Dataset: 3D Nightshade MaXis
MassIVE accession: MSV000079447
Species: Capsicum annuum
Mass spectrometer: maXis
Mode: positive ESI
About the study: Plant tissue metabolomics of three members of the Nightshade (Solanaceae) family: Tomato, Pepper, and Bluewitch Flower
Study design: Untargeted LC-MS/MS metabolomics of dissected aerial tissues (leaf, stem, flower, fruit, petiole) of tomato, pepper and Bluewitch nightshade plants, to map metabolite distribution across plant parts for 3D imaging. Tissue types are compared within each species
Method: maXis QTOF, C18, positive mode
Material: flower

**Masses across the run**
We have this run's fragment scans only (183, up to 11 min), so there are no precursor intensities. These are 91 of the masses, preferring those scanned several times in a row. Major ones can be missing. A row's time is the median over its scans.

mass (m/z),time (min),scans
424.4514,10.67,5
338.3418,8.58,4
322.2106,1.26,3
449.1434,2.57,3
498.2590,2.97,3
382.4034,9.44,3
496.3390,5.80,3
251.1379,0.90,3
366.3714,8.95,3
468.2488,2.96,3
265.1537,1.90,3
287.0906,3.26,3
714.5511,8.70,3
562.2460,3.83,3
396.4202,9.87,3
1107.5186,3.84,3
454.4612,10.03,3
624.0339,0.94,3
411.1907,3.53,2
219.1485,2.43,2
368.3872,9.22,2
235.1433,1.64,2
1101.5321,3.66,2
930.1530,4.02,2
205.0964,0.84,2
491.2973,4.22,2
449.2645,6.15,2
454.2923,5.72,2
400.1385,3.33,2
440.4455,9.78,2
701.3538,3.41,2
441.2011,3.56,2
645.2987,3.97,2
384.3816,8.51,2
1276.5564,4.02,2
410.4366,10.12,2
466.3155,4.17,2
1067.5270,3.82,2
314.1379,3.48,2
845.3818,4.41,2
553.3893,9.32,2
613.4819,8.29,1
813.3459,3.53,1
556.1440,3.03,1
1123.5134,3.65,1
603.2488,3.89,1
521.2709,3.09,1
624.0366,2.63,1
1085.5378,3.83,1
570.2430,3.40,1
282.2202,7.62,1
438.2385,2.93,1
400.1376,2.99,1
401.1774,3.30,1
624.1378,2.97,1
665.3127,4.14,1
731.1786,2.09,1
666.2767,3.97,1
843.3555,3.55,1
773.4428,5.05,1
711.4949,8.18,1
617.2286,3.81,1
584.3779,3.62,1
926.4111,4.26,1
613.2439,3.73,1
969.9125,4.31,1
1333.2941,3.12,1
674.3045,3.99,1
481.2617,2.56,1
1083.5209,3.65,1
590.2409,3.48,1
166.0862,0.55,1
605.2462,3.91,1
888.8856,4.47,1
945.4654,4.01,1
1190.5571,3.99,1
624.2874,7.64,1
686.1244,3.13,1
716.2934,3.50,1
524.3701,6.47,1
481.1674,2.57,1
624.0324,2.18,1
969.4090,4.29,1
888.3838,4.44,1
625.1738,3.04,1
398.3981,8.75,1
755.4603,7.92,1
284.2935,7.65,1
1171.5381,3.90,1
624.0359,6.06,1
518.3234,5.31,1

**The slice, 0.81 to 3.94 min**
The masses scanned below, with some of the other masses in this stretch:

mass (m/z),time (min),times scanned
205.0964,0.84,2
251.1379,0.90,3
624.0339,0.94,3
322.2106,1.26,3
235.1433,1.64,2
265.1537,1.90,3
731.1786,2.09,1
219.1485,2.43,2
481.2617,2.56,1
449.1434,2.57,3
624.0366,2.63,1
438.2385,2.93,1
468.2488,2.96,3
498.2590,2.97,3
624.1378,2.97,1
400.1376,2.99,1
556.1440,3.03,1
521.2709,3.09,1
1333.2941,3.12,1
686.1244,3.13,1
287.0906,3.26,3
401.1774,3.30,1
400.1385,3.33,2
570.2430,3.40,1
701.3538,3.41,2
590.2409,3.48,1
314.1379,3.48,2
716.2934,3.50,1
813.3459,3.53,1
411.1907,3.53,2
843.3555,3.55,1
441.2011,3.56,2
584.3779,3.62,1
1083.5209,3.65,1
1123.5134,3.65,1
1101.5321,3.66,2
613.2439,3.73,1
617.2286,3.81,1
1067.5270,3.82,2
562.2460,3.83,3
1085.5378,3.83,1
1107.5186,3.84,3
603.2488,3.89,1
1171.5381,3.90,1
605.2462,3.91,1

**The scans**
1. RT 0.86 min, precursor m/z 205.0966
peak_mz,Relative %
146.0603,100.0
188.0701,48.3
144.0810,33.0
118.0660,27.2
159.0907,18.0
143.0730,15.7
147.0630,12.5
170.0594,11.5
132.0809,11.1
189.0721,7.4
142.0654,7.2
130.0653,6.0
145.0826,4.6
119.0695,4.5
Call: Tryptophan, C11H12N2O2, [M+H]+, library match (level 2). SMILES NC(Cc1c[nH]c2ccccc12)C(=O)O. Belongs to Organoheterocyclic compounds / Indoles and derivatives.
Peaks: 118.0660 C8H8N+ loss of C3H5NO2; 130.0653 C9H8N+ indolylmethyl (quinolinium); 132.0809 C9H10N+ loss of C2H3NO2; 142.0654 C10H8N+ loss of CH5NO2; 143.0730 C10H9N+•; 144.0810 C10H10N+ loss of CH3NO2; 146.0603 C9H8NO+ loss of C2H5NO

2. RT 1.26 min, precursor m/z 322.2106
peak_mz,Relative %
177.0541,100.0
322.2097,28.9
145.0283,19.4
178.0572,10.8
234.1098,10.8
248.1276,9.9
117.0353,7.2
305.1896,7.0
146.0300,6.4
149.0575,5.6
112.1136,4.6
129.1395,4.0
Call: Likely formula C17H27N3O3 ([M+H]+, ion C17H28N3O3+). Class: Phenols.
Peaks: 129.1395 C7H17N2+; 145.0283 C9H5O2+; 322.2097 C17H28N3O3+ (precursor)

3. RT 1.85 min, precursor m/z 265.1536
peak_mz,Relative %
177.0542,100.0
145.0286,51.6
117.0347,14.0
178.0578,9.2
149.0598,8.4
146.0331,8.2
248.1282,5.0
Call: C14H20N2O3, seen as [M+H]+. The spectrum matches Feruloylputrescine, COc1cc(C=CC(=O)NCCCCN)ccc1O (MSI level 2). Compound class: Cinnamic acids and derivatives.
Peaks: 117.0347 C8H5O+; 145.0286 C9H5O2+; 149.0598 C9H9O2+; 177.0542 C10H9O3+ feruloyl acylium; 248.1282 C14H18NO3+ loss of NH3

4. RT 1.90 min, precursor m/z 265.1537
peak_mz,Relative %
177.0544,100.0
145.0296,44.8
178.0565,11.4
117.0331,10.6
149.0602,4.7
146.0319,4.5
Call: [M+H]+ of C14H20N2O3: Feruloylputrescine, COc1cc(C=CC(=O)NCCCCN)ccc1O. Class: Cinnamic acids and derivatives.
Possible structures for C14H20N2O3 [M+H]+ (probability): Feruloylputrescine, COc1cc(C=CC(=O)NCCCCN)ccc1O 0.96; none of these 0.04
Peaks: 117.0331 C8H5O+; 145.0296 C9H5O2+; 149.0602 C9H9O2+; 177.0544 C10H9O3+ feruloyl acylium

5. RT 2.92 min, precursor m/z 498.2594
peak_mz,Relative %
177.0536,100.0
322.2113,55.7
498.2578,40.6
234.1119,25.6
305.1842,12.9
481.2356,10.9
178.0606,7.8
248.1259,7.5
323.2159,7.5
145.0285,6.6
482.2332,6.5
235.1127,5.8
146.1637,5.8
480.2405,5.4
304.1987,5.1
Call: Composition C27H36N3O6+; not identified further. Class: Phenols.
Peaks: 145.0285 C9H5O2+; 177.0536 C8H7N3O2+•; 178.0606 C8H8N3O2+; 481.2356 C27H33N2O6+ loss of NH3; 498.2578 C27H36N3O6+ (precursor)

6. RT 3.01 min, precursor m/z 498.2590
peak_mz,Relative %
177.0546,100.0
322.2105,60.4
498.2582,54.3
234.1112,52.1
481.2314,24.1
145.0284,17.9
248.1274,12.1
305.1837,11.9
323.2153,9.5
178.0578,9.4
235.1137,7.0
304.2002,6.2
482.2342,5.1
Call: Composition C27H36N3O6+; not identified further. Class: Phenols.
Peaks: 145.0284 C9H5O2+; 177.0546 C10H9O3+; 498.2582 C27H36N3O6+ (precursor)

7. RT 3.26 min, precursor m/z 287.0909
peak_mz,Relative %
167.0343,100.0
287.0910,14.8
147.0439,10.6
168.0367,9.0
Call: Likely Sakuranetin, COc1cc(O)c2c(c1)OC(c1ccc(O)cc1)CC2=O (C16H14O5, [M+H]+). Class: Flavonoids.
Possible structures for C16H14O5 [M+H]+ (probability): Sakuranetin, COc1cc(O)c2c(c1)OC(c1ccc(O)cc1)CC2=O 0.73; none of these 0.27
Peaks: 147.0439 C9H7O2+; 167.0343 C8H7O4+; 287.0910 C16H15O5+ (precursor)

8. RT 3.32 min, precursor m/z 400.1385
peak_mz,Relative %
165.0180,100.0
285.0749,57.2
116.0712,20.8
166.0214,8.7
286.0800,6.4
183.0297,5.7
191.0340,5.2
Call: Likely formula C21H21NO7 ([M+H]+, ion C21H22NO7+). Class: Flavonoids.
Possible structures for C21H21NO7 [M+H]+ (probability): O=C1CC(c2ccc(O)cc2)Oc2cc(O)c(CN3CCCC3C(=O)O)c(O)c21 (in silico) 0.15; none of these 0.85
Peaks: 116.0712 C5H10NO2+; 165.0180 C8H5O4+; 183.0297 C8H7O5+; 191.0340 C10H7O4+

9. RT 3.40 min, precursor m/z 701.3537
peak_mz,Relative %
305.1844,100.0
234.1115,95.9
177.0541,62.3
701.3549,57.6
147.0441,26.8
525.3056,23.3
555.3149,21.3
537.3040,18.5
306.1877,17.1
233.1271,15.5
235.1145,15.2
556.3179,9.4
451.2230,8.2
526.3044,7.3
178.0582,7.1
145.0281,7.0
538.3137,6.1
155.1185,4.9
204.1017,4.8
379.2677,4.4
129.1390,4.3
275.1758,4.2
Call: [M+H]+ of C39H48N4O8; best candidate, uncertain: COc1cc(C=CC(=O)NCCCNCCCCN(CCCNC(=O)C=Cc2ccc(O)c(OC)c2)C(=O)C=Cc2ccc(O)cc2)ccc1O. Class: Cinnamic acids and derivatives.
Possible structures for C39H48N4O8 [M+H]+ (probability): COc1cc(C=CC(=O)NCCCNCCCCN(CCCNC(=O)C=Cc2ccc(O)c(OC)c2)C(=O)C=Cc2ccc(O)cc2)ccc1O 0.66; COc1cc(C=CC(=O)NCCCNCCCCN(CCCNC(=O)C=Cc2ccc(O)cc2)C(=O)C=Cc2ccc(O)c(OC)c2)ccc1O (in silico) 0.03; none of these 0.31
Peaks: 129.1390 C7H17N2+; 145.0281 C9H5O2+; 147.0441 C9H7O2+; 155.1185 C8H15N2O+; 204.1017 C12H14NO2+; 234.1115 C11H14N4O2+•; 275.1758 C16H23N2O2+; 451.2230 C26H31N2O5+; 537.3040 C37H37N4+; 555.3149 C37H39N4O+; 701.3549 C39H49N4O8+ (precursor)

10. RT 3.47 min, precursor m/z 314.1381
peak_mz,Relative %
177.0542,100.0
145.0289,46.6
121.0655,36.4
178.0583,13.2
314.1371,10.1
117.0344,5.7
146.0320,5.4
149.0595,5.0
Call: Putatively feruloyltyramine (C18H19NO4, [M+H]+): COc1cc(C=CC(O)=NCCc2ccc(O)cc2)ccc1O. Class: Phenols.
Peaks: 117.0344 C8H5O+; 121.0655 C8H9O+; 145.0289 C9H5O2+; 177.0542 C10H9O3+; 314.1371 C18H20NO4+ (precursor)

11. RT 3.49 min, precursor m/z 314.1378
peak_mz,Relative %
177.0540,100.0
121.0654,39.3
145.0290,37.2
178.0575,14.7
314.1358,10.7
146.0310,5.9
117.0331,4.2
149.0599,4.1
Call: [M+H]+, C18H19NO4, COc1cc(C=CC(O)=NCCc2ccc(O)cc2)ccc1O, feruloyltyramine [level 2]. Belongs to Benzenoids > Phenols.
Peaks: 117.0331 C8H5O+; 121.0654 C8H9O+; 145.0290 C9H5O2+; 314.1358 C18H20NO4+ (precursor)

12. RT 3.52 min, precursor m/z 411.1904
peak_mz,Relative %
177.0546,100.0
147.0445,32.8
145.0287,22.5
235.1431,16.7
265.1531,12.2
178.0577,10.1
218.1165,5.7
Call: Likely COc1cc(C=CC(=O)NCCCCNC(=O)C=Cc2ccc(O)cc2)ccc1O (C23H26N2O5, [M+H]+). Class: Cinnamic acids and derivatives.
Possible structures for C23H26N2O5 [M+H]+ (probability): COc1cc(C=CC(=O)NCCCCNC(=O)C=Cc2ccc(O)cc2)ccc1O 0.72; Coumaroyl feruloylputrescine, COc1cc(C=CC(=O)N(CCCCN)C(=O)C=Cc2ccc(O)cc2)ccc1O 0.04; none of these 0.24
Peaks: 145.0287 C9H5O2+; 147.0445 C9H7O2+ coumaroyl acylium; 177.0546 C10H9O3+ feruloyl acylium

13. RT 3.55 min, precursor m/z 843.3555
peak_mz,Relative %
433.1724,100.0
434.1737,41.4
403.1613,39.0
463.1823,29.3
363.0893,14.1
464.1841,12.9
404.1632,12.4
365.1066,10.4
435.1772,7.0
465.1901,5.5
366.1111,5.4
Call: Comes out with scan 12, and together they fit one molecule, C23H26N2O5, as [M+H]+ there and [2M+Na]+ here. So this ion is probably C46H52N4NaO10+.
Peaks: 366.1111 C22H17NNaO3+

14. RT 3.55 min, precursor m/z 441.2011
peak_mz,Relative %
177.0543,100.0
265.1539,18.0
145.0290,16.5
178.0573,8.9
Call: [M+H]+ of C24H28N2O6: Diferuloyl putrescine, COc1cc(C=CC(=O)NCCCCNC(=O)C=Cc2ccc(O)c(OC)c2)ccc1O. Class: Cinnamic acids and derivatives.
Possible structures for C24H28N2O6 [M+H]+ (probability): Diferuloyl putrescine, COc1cc(C=CC(=O)NCCCCNC(=O)C=Cc2ccc(O)c(OC)c2)ccc1O 0.95; none of these 0.05
Peaks: 145.0290 C9H5O2+; 177.0543 C10H9O3+ feruloyl acylium

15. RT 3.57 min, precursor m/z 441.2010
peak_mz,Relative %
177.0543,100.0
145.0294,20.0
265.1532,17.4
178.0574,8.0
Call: [M+H]+ of C24H28N2O6: Diferuloyl putrescine, COc1cc(C=CC(=O)NCCCCNC(=O)C=Cc2ccc(O)c(OC)c2)ccc1O. Class: Cinnamic acids and derivatives.
Possible structures for C24H28N2O6 [M+H]+ (probability): Diferuloyl putrescine, COc1cc(C=CC(=O)NCCCCNC(=O)C=Cc2ccc(O)c(OC)c2)ccc1O 0.95; none of these 0.05
Peaks: 145.0294 C9H5O2+; 177.0543 C10H9O3+ feruloyl acylium

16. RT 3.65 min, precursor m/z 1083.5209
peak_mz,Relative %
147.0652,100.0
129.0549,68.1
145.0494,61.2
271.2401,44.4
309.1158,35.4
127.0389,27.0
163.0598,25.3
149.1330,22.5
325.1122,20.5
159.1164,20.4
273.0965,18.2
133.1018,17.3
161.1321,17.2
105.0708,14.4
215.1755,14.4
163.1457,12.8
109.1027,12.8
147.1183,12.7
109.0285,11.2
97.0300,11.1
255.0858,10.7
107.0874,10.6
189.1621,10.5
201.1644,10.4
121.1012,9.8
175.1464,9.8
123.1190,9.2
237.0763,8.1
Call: Composition C50H83O25+; not identified further. Class: Prenol lipids.
Peaks: 105.0708 C8H9+; 109.0285 C6H5O2+; 121.1012 C9H13+; 127.0389 C6H7O3+; 129.0549 C6H9O3+; 133.1018 C10H13+; 145.0494 C6H9O4+; 147.0652 C6H11O4+; 149.1330 C11H17+; 159.1164 C12H15+; 161.1321 C12H17+; 163.0598 C6H11O5+; 201.1644 C15H21+; 237.0763 C12H13O5+

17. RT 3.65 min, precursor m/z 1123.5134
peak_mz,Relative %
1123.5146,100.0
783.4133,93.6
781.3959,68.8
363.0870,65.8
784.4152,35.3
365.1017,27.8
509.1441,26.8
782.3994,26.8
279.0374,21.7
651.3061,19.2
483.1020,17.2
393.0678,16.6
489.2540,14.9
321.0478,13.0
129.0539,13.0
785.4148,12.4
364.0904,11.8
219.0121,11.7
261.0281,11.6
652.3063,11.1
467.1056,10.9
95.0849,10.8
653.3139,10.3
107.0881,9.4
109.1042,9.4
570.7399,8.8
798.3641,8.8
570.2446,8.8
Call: Likely formula C50H84O26 ([M+Na]+, ion C50H84NaO26+). Class: Prenol lipids.
Possible structures for C50H84O26 [M+Na]+ (probability): C=CC(C)(CCC=C(C)CCC=C(C)CCC=C(C)COC1OC(COC2OC(C)C(O)C(O)C2O)C(O)C(O)C1OC1OC(CO)C(O)C(O)C1O)OC1OC(CO)C(O)C(O)C1OC1OC(CO)C(O)C(O)C1O 0.14; Capsianoside III, C=CC(C)(CCC=C(C)CCC=C(C)CCC=C(C)COC1OC(CO)C(O)C(O)C1OC1OC(COC2OC(C)C(O)C(O)C2O)C(O)C(O)C1O)OC1OC(CO)C(O)C(O)C1OC1OC(CO)C(O)C(O)C1O 0.09; none of these 0.77
Peaks: 95.0849 C7H11+; 219.0121 C5H8NaO8+; 363.0870 C21H15O6+; 489.2540 C20H41O13+; 652.3063 C31H49NaO13+•; 653.3139 C31H50NaO13+; 783.4133 C38H64NaO15+; 785.4148 C34H66NaO18+; 1123.5146 C50H84NaO26+ (precursor)

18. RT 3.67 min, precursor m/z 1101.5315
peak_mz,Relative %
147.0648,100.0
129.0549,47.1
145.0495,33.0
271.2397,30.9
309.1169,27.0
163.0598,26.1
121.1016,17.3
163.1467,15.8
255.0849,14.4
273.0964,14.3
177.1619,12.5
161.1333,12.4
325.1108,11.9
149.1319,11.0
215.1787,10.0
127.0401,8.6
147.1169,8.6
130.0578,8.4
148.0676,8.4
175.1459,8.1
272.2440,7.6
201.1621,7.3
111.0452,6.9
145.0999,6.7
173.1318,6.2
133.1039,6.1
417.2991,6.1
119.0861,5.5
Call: Elutes with scan 17, and together they fit one molecule, C50H84O26, as [M+Na]+ there and [M+H]+ here. So this ion is probably C50H85O26+.
Peaks: 111.0452 C6H7O2+; 119.0861 C9H11+; 121.1016 C9H13+; 127.0401 C6H7O3+; 129.0549 C6H9O3+; 145.0495 C6H9O4+; 147.0648 C6H11O4+; 147.1169 C11H15+; 149.1319 C11H17+; 161.1333 C12H17+; 163.0598 C6H11O5+

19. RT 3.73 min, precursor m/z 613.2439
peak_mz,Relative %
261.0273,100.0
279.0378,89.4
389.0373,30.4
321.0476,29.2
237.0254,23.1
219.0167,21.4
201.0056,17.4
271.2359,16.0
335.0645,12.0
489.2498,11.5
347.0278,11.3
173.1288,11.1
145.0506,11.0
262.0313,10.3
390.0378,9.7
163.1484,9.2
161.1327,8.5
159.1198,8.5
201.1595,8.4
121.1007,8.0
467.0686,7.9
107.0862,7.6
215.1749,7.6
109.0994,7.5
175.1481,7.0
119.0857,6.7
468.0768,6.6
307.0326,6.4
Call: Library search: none. Formula: undetermined. Low-mass fragments fit 173.1288 C8H17N2O2+, 163.1484 C12H19+, 161.1327 C12H17+, 119.0857 C9H11+, 107.0862 C8H11+.

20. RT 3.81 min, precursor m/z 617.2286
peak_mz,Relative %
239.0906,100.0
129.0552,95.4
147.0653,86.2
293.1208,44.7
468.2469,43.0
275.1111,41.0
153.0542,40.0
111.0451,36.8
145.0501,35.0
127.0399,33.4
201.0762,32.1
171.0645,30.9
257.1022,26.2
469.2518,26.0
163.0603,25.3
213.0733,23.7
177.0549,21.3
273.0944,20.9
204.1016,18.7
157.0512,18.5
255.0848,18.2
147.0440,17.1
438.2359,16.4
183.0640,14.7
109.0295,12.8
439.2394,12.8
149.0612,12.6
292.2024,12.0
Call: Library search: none. Formula: undetermined. Low-mass fragments fit 157.0512 C8H5N4+, 145.0501 C6H9O4+, 129.0552 C6H9O3+, 127.0399 C6H7O3+.

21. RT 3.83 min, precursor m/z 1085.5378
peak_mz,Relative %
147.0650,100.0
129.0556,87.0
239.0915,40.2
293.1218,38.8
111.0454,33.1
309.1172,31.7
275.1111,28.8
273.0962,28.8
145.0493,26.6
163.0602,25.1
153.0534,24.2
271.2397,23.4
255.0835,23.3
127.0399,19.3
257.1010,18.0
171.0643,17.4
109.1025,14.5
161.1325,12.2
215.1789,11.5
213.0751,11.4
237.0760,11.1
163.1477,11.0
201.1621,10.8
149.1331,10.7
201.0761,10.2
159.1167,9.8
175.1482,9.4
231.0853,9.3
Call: Best ion formula, uncertain: C50H85O25+. This ion alone may not settle the call.
Peaks: 127.0399 C6H7O3+; 129.0556 C6H9O3+; 145.0493 C6H9O4+; 147.0650 C6H11O4+; 149.1331 C11H17+; 159.1167 C12H15+; 161.1325 C12H17+; 163.0602 C6H11O5+; 163.1477 C12H19+; 175.1482 C13H19+; 201.0761 C9H13O5+; 237.0760 C12H13O5+; 239.0915 C12H15O5+

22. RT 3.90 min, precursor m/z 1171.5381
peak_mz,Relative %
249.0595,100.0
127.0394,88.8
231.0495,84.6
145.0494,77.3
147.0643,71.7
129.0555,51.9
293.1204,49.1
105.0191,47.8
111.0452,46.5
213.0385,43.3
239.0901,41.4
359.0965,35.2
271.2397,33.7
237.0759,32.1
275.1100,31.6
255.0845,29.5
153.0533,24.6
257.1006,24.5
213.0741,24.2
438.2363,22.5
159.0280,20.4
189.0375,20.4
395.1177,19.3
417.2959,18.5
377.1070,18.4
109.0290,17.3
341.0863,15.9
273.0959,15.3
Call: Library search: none. Formula: undetermined. Low-mass fragments fit 129.0555 C6H9O3+, 127.0394 C6H7O3+, 109.0290 C6H5O2+.

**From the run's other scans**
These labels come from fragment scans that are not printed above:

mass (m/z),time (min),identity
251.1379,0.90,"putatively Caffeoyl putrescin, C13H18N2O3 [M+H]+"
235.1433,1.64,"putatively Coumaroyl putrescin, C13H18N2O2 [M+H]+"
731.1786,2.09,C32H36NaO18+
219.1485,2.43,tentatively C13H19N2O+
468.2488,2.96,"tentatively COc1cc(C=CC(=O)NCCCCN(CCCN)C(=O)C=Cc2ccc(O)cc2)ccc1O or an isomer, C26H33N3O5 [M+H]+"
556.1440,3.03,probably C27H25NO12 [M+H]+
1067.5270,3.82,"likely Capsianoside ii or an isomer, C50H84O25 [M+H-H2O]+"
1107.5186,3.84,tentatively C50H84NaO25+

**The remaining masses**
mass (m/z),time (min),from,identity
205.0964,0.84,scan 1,"putatively Tryptophan, C11H12N2O2 [M+H]+"
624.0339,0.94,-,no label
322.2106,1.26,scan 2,probably C17H27N3O3 [M+H]+
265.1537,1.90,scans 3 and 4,"putatively Feruloylputrescine, C14H20N2O3 [M+H]+"
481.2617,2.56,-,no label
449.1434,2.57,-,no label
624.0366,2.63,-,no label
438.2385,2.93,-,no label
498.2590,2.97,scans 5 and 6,C27H36N3O6+
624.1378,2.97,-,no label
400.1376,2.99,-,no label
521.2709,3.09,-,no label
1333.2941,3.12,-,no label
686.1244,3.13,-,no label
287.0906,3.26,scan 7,"likely Sakuranetin, C16H14O5 [M+H]+"
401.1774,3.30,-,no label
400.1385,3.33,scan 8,probably C21H21NO7 [M+H]+
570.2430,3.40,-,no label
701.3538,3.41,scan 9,"tentatively COc1cc(C=CC(=O)NCCCNCCCCN(CCCNC(=O)C=Cc2ccc(O)c(OC)c2)C(=O)C=Cc2ccc(O)cc2)ccc1O, C39H48N4O8 [M+H]+"
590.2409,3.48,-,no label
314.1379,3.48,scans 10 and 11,"putatively feruloyltyramine, C18H19NO4 [M+H]+"
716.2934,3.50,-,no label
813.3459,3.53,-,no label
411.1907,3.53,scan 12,"likely COc1cc(C=CC(=O)NCCCCNC(=O)C=Cc2ccc(O)cc2)ccc1O, C23H26N2O5 [M+H]+"
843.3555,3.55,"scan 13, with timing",probably [2M+Na]+ of the molecule that gives 411.1907 (C23H26N2O5)
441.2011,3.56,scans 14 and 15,"Diferuloyl putrescine, C24H28N2O6 [M+H]+"
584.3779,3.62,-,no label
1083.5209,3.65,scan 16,C50H83O25+
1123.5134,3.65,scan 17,probably C50H84O26 [M+Na]+
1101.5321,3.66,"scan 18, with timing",probably [M+H]+ of the molecule that gives 1123.5134 (C50H84O26)
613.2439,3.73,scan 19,no label
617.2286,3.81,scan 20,no label
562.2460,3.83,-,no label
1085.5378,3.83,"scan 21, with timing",probably [M+H]+ of the molecule that gives 1067.5270 (likely Capsianoside ii or an isomer)
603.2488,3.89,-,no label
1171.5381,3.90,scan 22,no label
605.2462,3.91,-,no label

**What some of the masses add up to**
- At 3.53 min, 2 masses probably come from one molecule, likely COc1cc(C=CC(=O)NCCCCNC(=O)C=Cc2ccc(O)cc2)ccc1O (C23H26N2O5): 411.1907 [M+H]+ and 843.3555 [2M+Na]+.
- At 3.65 min, 2 masses probably come from one molecule, C50H84O26: 1123.5134 [M+Na]+ and 1101.5321 [M+H]+.
- At 3.82 min, 2 masses probably come from one molecule, likely Capsianoside ii or an isomer (C50H84O25): 1067.5270 [M+H-H2O]+ and 1085.5378 [M+H]+.